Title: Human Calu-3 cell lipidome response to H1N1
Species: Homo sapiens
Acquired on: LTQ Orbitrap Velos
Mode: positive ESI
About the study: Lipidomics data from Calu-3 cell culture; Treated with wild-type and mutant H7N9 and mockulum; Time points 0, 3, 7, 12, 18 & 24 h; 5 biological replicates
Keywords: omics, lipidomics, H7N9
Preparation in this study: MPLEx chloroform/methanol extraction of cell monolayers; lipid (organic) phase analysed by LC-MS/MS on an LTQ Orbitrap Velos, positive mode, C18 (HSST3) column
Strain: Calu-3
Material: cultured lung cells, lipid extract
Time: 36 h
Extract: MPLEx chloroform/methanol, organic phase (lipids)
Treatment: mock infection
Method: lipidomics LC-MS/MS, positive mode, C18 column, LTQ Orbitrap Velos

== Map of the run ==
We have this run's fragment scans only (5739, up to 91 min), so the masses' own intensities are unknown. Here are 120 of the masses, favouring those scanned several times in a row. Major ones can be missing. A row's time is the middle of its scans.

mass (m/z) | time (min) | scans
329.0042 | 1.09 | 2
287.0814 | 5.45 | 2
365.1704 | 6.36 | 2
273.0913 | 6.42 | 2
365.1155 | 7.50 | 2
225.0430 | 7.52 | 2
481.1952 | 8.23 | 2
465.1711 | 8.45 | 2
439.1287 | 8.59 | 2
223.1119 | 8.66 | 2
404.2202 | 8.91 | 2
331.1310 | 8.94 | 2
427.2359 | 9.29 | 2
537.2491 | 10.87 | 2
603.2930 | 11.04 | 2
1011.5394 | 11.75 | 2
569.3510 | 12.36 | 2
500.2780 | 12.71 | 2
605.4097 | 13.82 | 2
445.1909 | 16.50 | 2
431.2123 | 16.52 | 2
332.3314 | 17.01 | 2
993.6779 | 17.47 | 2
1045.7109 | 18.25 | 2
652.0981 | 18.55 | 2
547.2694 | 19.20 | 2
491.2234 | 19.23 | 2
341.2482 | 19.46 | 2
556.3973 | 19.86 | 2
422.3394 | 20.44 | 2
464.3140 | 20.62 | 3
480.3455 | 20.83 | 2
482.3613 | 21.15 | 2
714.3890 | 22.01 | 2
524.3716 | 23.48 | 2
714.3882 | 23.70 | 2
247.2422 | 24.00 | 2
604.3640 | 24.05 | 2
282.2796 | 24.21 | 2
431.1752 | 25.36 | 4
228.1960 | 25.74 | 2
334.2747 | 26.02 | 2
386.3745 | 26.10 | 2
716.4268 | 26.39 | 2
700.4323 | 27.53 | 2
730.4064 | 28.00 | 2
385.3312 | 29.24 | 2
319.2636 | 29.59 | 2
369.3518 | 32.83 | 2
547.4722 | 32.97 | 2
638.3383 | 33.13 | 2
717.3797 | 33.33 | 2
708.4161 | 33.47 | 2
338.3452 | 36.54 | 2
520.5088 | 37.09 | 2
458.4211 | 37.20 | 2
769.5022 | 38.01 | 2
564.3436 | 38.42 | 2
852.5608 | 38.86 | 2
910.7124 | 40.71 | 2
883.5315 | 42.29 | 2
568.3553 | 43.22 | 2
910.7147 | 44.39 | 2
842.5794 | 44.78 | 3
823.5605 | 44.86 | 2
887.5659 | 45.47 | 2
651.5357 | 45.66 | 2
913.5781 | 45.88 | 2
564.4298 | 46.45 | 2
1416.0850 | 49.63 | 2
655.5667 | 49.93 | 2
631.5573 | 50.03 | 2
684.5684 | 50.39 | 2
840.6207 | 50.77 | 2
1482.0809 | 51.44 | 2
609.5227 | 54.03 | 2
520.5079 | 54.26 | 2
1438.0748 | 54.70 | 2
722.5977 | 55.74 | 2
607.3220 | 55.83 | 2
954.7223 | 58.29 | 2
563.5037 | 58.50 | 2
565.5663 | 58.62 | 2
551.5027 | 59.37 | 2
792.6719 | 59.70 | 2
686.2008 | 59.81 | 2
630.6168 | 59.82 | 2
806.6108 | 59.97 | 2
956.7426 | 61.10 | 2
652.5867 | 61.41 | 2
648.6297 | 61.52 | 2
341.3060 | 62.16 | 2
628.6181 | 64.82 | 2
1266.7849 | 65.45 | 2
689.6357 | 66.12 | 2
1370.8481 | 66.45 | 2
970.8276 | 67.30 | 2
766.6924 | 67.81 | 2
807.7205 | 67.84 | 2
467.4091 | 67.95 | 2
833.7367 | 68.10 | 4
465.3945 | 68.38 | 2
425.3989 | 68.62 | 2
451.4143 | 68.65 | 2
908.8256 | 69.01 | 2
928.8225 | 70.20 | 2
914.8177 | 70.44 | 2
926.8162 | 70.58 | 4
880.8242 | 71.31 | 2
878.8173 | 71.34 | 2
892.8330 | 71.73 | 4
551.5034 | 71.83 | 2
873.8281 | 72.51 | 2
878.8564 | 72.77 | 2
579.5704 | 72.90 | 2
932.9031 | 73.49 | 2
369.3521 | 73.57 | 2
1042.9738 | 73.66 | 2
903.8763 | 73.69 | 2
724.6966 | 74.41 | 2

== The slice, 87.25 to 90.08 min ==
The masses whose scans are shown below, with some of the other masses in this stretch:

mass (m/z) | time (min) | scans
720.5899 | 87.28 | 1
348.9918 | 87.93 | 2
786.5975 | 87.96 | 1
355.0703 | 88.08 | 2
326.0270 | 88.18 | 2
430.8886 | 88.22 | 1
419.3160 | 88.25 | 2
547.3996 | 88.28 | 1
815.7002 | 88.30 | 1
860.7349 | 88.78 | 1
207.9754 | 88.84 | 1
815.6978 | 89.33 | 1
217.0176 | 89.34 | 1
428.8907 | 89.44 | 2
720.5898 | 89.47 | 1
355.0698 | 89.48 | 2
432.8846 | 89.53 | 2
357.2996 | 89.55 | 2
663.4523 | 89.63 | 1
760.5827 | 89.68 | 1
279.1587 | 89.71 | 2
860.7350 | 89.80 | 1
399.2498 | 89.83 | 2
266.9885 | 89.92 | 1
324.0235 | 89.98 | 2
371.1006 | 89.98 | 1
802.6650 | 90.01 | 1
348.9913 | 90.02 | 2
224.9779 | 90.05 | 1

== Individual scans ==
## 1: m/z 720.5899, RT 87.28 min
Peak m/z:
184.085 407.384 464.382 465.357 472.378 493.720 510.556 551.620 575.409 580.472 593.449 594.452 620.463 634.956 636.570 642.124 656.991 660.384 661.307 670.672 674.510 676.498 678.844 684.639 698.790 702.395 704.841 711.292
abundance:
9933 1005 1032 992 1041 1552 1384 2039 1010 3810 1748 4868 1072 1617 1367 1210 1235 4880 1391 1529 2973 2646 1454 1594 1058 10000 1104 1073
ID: Ion formula probably C40H83NO7P+.

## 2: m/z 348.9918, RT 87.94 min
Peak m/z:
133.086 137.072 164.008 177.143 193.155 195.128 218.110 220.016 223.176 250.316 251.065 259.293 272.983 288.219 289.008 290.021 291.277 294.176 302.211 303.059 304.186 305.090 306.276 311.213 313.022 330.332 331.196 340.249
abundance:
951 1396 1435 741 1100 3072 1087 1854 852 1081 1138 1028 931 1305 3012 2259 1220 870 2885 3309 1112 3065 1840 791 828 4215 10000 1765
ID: Reads as inorganic or metal-containing ion. This scan alone may not settle the call.

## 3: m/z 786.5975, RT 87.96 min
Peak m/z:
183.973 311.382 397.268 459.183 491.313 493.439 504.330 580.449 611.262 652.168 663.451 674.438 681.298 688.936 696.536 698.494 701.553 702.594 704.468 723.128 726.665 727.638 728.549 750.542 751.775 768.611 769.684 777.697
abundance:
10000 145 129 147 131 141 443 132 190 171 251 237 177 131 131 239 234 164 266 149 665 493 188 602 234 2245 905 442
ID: Ion formula probably C44H85NO8P+. This scan alone may not settle the call. Some main peaks are unassigned, so the spectrum may be mixed.

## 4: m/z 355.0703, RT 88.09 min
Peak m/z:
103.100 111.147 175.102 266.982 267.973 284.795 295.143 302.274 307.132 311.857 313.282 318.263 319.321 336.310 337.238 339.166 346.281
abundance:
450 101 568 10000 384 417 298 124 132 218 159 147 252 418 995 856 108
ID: Reads as siloxane background ion. This scan alone may not settle the call.

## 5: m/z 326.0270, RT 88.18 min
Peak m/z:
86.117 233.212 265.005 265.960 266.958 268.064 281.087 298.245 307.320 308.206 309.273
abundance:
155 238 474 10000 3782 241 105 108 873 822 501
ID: Reads as inorganic or metal-containing ion.

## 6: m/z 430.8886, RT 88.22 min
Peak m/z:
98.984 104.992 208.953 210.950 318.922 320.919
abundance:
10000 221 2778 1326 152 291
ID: Reads as inorganic or metal-containing ion.

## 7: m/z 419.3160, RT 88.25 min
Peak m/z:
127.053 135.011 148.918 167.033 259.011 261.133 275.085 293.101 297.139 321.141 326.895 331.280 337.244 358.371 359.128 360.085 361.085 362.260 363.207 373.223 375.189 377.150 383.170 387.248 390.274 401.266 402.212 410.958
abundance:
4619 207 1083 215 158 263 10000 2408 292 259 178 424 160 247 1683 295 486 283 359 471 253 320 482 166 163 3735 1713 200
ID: Ion formula probably C26H43O4+. This scan alone may not settle the call. Some main peaks are unassigned, so the spectrum may be mixed.

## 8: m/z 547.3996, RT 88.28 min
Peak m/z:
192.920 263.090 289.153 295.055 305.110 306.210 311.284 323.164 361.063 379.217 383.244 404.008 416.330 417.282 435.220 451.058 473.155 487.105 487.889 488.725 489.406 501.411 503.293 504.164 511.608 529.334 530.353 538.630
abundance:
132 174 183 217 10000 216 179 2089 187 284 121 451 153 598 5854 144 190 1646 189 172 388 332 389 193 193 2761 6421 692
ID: The ion is C33H55O6+. This scan alone may not settle the call. Some main peaks are unassigned, so the spectrum may be mixed.

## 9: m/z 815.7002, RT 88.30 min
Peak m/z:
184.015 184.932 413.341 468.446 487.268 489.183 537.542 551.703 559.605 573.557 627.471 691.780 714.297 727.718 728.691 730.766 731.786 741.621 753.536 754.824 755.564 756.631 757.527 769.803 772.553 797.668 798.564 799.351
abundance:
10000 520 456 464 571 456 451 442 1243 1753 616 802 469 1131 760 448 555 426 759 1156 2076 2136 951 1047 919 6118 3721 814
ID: Ion formula probably C47H96N2O6P+.

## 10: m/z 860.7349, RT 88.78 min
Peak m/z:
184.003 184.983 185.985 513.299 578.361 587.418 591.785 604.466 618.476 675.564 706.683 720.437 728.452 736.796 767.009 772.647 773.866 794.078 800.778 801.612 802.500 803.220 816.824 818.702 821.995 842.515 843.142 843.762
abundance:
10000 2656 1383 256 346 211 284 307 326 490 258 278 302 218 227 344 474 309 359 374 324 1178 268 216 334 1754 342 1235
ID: Ion formula probably C53H98NO7+.

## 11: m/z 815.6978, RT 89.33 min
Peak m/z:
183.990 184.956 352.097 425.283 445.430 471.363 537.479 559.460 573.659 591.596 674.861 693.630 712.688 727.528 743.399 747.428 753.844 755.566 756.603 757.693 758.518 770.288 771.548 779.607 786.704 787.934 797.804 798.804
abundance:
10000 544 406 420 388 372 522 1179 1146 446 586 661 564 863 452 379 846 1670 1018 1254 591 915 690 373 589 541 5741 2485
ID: Ion formula probably C47H96N2O6P+. This scan alone may not settle the call.

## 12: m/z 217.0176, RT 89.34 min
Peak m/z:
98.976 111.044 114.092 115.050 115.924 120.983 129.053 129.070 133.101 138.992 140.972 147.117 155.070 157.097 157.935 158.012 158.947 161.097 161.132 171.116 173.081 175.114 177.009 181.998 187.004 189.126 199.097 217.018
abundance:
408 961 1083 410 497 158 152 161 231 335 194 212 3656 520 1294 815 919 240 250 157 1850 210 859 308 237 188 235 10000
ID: Fragments with one fitting formula: 111.044 C6H7O2+.

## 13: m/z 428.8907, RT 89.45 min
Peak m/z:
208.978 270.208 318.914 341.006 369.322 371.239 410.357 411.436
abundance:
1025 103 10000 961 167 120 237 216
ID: [M+H]+ of C9H15Cl6O4P, probably Tris(1,3-dichloro-2-propyl) phosphate, O=P(OC(CCl)CCl)(OC(CCl)CCl)OC(CCl)CCl. This scan alone may not settle the call.
Chance of each structure for C9H15Cl6O4P [M+H]+:
  0.75 Tris(1,3-dichloro-2-propyl) phosphate, O=P(OC(CCl)CCl)(OC(CCl)CCl)OC(CCl)CCl
  0.25 not listed

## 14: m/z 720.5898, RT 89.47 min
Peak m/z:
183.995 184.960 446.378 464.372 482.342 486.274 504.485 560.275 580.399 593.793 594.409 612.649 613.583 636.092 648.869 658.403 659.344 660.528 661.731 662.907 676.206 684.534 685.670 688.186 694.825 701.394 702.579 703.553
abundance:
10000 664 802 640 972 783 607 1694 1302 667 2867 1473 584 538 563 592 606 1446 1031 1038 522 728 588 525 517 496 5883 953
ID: Ion formula probably C40H83NO7P+.

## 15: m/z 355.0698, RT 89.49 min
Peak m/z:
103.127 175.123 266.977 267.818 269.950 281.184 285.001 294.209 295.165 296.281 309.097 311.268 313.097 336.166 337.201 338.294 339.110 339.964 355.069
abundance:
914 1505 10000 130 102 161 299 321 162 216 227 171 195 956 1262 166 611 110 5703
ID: Reads as siloxane background ion. This scan alone may not settle the call.

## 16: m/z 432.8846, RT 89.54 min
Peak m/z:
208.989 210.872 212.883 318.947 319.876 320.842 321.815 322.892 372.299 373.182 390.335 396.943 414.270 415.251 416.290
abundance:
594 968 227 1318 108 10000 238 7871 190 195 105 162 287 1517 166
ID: Reads as inorganic or metal-containing ion. This scan alone may not settle the call.

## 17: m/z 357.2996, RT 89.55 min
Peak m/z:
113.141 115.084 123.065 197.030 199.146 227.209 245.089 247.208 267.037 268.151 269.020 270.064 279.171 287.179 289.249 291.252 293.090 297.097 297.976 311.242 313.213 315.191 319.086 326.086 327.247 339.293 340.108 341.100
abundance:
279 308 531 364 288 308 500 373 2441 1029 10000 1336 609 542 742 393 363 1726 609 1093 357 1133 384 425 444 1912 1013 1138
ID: Ion formula probably C21H41O4+. This scan alone may not settle the call.

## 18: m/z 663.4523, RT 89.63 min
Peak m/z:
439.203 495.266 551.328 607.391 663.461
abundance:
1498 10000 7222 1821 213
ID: [M+H]+ of C42H63O4P, probably Tris(2,4-di-tert-butylphenyl)phosphate, CC(C)(C)c1ccc(OP(=O)(Oc2ccc(C(C)(C)C)cc2C(C)(C)C)Oc2ccc(C(C)(C)C)cc2C(C)(C)C)c(C(C)(C)C)c1.
Peak formulas, by exact mass:
  439.203 C26H32O4P+
  495.266 C30H40O4P+ (loss of C12H24)
  551.328 C34H48O4P+ (loss of C8H16)
  607.391 C38H56O4P+ (loss of C4H8)
  663.461 C42H64O4P+ (precursor)
Chance of each structure for C42H63O4P [M+H]+:
  0.80 Tris(2,4-di-tert-butylphenyl)phosphate, CC(C)(C)c1ccc(OP(=O)(Oc2ccc(C(C)(C)C)cc2C(C)(C)C)Oc2ccc(C(C)(C)C)cc2C(C)(C)C)c(C(C)(C)C)c1
  0.04 tris(3,5-ditert-butylphenyl) phosphate, CC(C)(C)c1cc(OP(=O)(Oc2cc(C(C)(C)C)cc(C(C)(C)C)c2)Oc2cc(C(C)(C)C)cc(C(C)(C)C)c2)cc(C(C)(C)C)c1
  0.16 not listed

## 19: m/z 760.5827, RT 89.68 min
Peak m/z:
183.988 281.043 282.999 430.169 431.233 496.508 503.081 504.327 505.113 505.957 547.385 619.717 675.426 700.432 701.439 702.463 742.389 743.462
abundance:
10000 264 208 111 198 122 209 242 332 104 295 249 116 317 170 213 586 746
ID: Ion formula probably C42H83NO8P+. This scan alone may not settle the call.

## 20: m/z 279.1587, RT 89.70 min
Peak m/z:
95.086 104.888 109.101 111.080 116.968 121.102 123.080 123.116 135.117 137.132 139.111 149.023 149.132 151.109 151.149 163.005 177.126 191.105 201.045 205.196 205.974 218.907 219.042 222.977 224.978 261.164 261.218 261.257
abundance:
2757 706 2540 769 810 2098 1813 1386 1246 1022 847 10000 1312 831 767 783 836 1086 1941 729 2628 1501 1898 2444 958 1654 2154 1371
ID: C16H23O4+; most likely C16H22O4 as [M+H]+. No structure assigned.
Peak formulas, by exact mass:
  95.086 C7H11+ (loss of C9H12O4)
  109.101 C8H13+ (loss of C8H10O4)
  111.080 C7H11O+ (loss of C9H12O3)
  121.102 C9H13+ (loss of C7H10O4)
  123.080 C8H11O+ (loss of C8H12O3)
  135.117 C10H15+ (loss of C6H8O4)
  137.132 C10H17+ (loss of C6H6O4)
  149.023 C8H5O3+ (loss of C8H18O)
  149.132 C11H17+ (loss of C5H6O4)
  151.149 C11H19+ (loss of C5H4O4)
Chance of each structure for C16H22O4 [M+H]+:
  0.10 Dibutyl phthalate, CCCCOC(=O)c1ccccc1C(=O)OCCCC
  0.90 not listed

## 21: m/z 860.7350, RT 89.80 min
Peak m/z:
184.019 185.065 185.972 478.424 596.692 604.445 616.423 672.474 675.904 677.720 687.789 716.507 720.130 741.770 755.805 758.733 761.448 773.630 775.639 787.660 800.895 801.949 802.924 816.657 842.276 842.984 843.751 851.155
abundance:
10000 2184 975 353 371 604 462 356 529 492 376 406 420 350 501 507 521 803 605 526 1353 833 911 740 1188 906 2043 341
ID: Ion formula probably C53H98NO7+. Some main peaks are unassigned, so the spectrum may be mixed.

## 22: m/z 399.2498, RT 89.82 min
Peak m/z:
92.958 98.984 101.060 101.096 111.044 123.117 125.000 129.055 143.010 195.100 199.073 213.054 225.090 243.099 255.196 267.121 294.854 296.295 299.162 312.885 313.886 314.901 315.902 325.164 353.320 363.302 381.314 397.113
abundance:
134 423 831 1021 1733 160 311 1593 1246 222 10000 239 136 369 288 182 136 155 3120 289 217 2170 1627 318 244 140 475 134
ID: Likely Tri(butoxyethyl)phosphate, CCCCOCCOP(=O)(OCCOCCCC)OCCOCCCC or a close isomer (C18H39O7P, [M+H]+).
Peak formulas, by exact mass:
  98.984 H4O4P+
  101.060 C5H9O2+
  101.096 C6H13O+
  111.044 C6H7O2+
  129.055 C6H9O3+
  143.010 C2H8O5P+
  199.073 C6H16O5P+
  299.162 C12H28O6P+ (loss of C6H12O)
Chance of each structure for C18H39O7P [M+H]+:
  0.44 Tri(butoxyethyl)phosphate, CCCCOCCOP(=O)(OCCOCCCC)OCCOCCCC
  0.56 not listed

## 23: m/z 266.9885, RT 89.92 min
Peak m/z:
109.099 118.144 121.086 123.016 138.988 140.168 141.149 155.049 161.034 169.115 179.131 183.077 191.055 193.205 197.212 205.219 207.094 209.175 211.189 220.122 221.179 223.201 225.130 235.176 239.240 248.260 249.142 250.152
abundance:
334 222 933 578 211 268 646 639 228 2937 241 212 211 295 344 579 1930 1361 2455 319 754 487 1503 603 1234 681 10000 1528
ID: Reads as inorganic or metal-containing ion. This scan alone may not settle the call.

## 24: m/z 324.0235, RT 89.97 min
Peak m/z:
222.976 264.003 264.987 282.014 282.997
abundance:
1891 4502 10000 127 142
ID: Mass differences fit C2H4O2 to 264.003. Tentative formulas, best first: C15H9ClF2NO3+ 0.55; C14H9F2NO4P+ 0.43. The first would be C15H8ClF2NO3 as [M+H]+. If C15H9ClF2NO3+: fragment formulas: 264.987 C13H4ClF2O2+, 264.003 C13H5ClF2NO+.

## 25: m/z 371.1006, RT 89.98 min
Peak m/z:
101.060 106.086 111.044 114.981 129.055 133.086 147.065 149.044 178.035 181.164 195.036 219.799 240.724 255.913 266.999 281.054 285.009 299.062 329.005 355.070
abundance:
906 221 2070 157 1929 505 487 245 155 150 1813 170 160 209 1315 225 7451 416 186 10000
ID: Reads as siloxane background ion. This scan alone may not settle the call.

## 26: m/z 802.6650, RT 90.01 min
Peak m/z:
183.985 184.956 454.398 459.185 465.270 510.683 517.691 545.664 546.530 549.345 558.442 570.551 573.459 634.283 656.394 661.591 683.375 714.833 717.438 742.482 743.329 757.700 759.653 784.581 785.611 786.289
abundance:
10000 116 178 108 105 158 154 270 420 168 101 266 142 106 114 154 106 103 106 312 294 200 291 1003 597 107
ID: Ion formula probably C46H93NO7P+. This scan alone may not settle the call. Some main peaks are unassigned, so the spectrum may be mixed.

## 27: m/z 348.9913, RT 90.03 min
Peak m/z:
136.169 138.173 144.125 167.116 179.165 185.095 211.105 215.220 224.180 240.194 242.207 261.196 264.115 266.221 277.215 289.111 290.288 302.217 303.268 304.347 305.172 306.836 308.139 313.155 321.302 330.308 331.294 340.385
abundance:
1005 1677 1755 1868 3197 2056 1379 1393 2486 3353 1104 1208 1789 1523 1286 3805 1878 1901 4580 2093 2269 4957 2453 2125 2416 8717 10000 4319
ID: Reads as inorganic or metal-containing ion. This scan alone may not settle the call.

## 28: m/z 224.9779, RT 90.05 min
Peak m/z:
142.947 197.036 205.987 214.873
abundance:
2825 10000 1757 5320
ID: Reads as inorganic or metal-containing ion.

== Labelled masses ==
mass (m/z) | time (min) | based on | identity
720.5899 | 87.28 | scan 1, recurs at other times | tentatively C40H83NO7P+ (perhaps background, or a peak's tail)
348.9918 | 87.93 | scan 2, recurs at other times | probably an inorganic or metal-containing ion (perhaps background, or a peak's tail)
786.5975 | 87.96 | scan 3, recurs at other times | tentatively C44H85NO8P+ (the spectrum may be mixed) (perhaps background, or a peak's tail)
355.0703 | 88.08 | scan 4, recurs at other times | probably a siloxane background ion (perhaps background, or a peak's tail)
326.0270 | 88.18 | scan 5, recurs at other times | probably an inorganic or metal-containing ion (perhaps background, or a peak's tail)
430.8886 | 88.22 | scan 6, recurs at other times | probably an inorganic or metal-containing ion (perhaps background, or a peak's tail)
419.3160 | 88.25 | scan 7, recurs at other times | tentatively C26H43O4+ (the spectrum may be mixed) (perhaps background, or a peak's tail)
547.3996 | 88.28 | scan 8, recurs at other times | probably C33H55O6+ (the spectrum may be mixed) (perhaps background, or a peak's tail)
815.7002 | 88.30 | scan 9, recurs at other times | tentatively C47H96N2O6P+ (perhaps background, or a peak's tail)
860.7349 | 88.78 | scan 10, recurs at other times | tentatively C53H98NO7+ (perhaps background, or a peak's tail)
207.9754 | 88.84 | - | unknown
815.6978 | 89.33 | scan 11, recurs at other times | tentatively C47H96N2O6P+ (perhaps background, or a peak's tail)
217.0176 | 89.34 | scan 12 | unknown
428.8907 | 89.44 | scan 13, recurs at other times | likely Tris(1,3-dichloro-2-propyl) phosphate, C9H15Cl6O4P [M+H]+, usually a lab contaminant (perhaps background, or a peak's tail)
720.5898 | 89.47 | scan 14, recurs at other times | tentatively C40H83NO7P+ (perhaps background, or a peak's tail)
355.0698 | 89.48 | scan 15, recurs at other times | probably a siloxane background ion (perhaps background, or a peak's tail)
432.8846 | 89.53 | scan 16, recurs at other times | probably an inorganic or metal-containing ion (perhaps background, or a peak's tail)
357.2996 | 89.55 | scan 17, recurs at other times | tentatively C21H41O4+ (perhaps background, or a peak's tail)
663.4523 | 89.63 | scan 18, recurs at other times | likely Tris(2,4-di-tert-butylphenyl)phosphate, C42H63O4P [M+H]+, usually a lab contaminant (perhaps background, or a peak's tail)
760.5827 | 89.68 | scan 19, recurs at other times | tentatively C42H83NO8P+ (perhaps background, or a peak's tail)
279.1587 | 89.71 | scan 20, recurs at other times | probably C16H22O4 [M+H]+ (perhaps background, or a peak's tail)
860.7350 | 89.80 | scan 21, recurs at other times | tentatively C53H98NO7+ (the spectrum may be mixed) (perhaps background, or a peak's tail)
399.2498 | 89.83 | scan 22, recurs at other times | likely Tri(butoxyethyl)phosphate or an isomer, C18H39O7P [M+H]+, usually a lab contaminant (perhaps background, or a peak's tail)
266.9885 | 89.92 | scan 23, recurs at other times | probably an inorganic or metal-containing ion (perhaps background, or a peak's tail)
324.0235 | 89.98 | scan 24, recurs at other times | unknown (perhaps background, or a peak's tail)
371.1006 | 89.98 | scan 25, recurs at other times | probably a siloxane background ion (perhaps background, or a peak's tail)
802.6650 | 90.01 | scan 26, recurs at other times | tentatively C46H93NO7P+ (the spectrum may be mixed) (perhaps background, or a peak's tail)
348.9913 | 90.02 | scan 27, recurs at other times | probably an inorganic or metal-containing ion (perhaps background, or a peak's tail)
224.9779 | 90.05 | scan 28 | probably an inorganic or metal-containing ion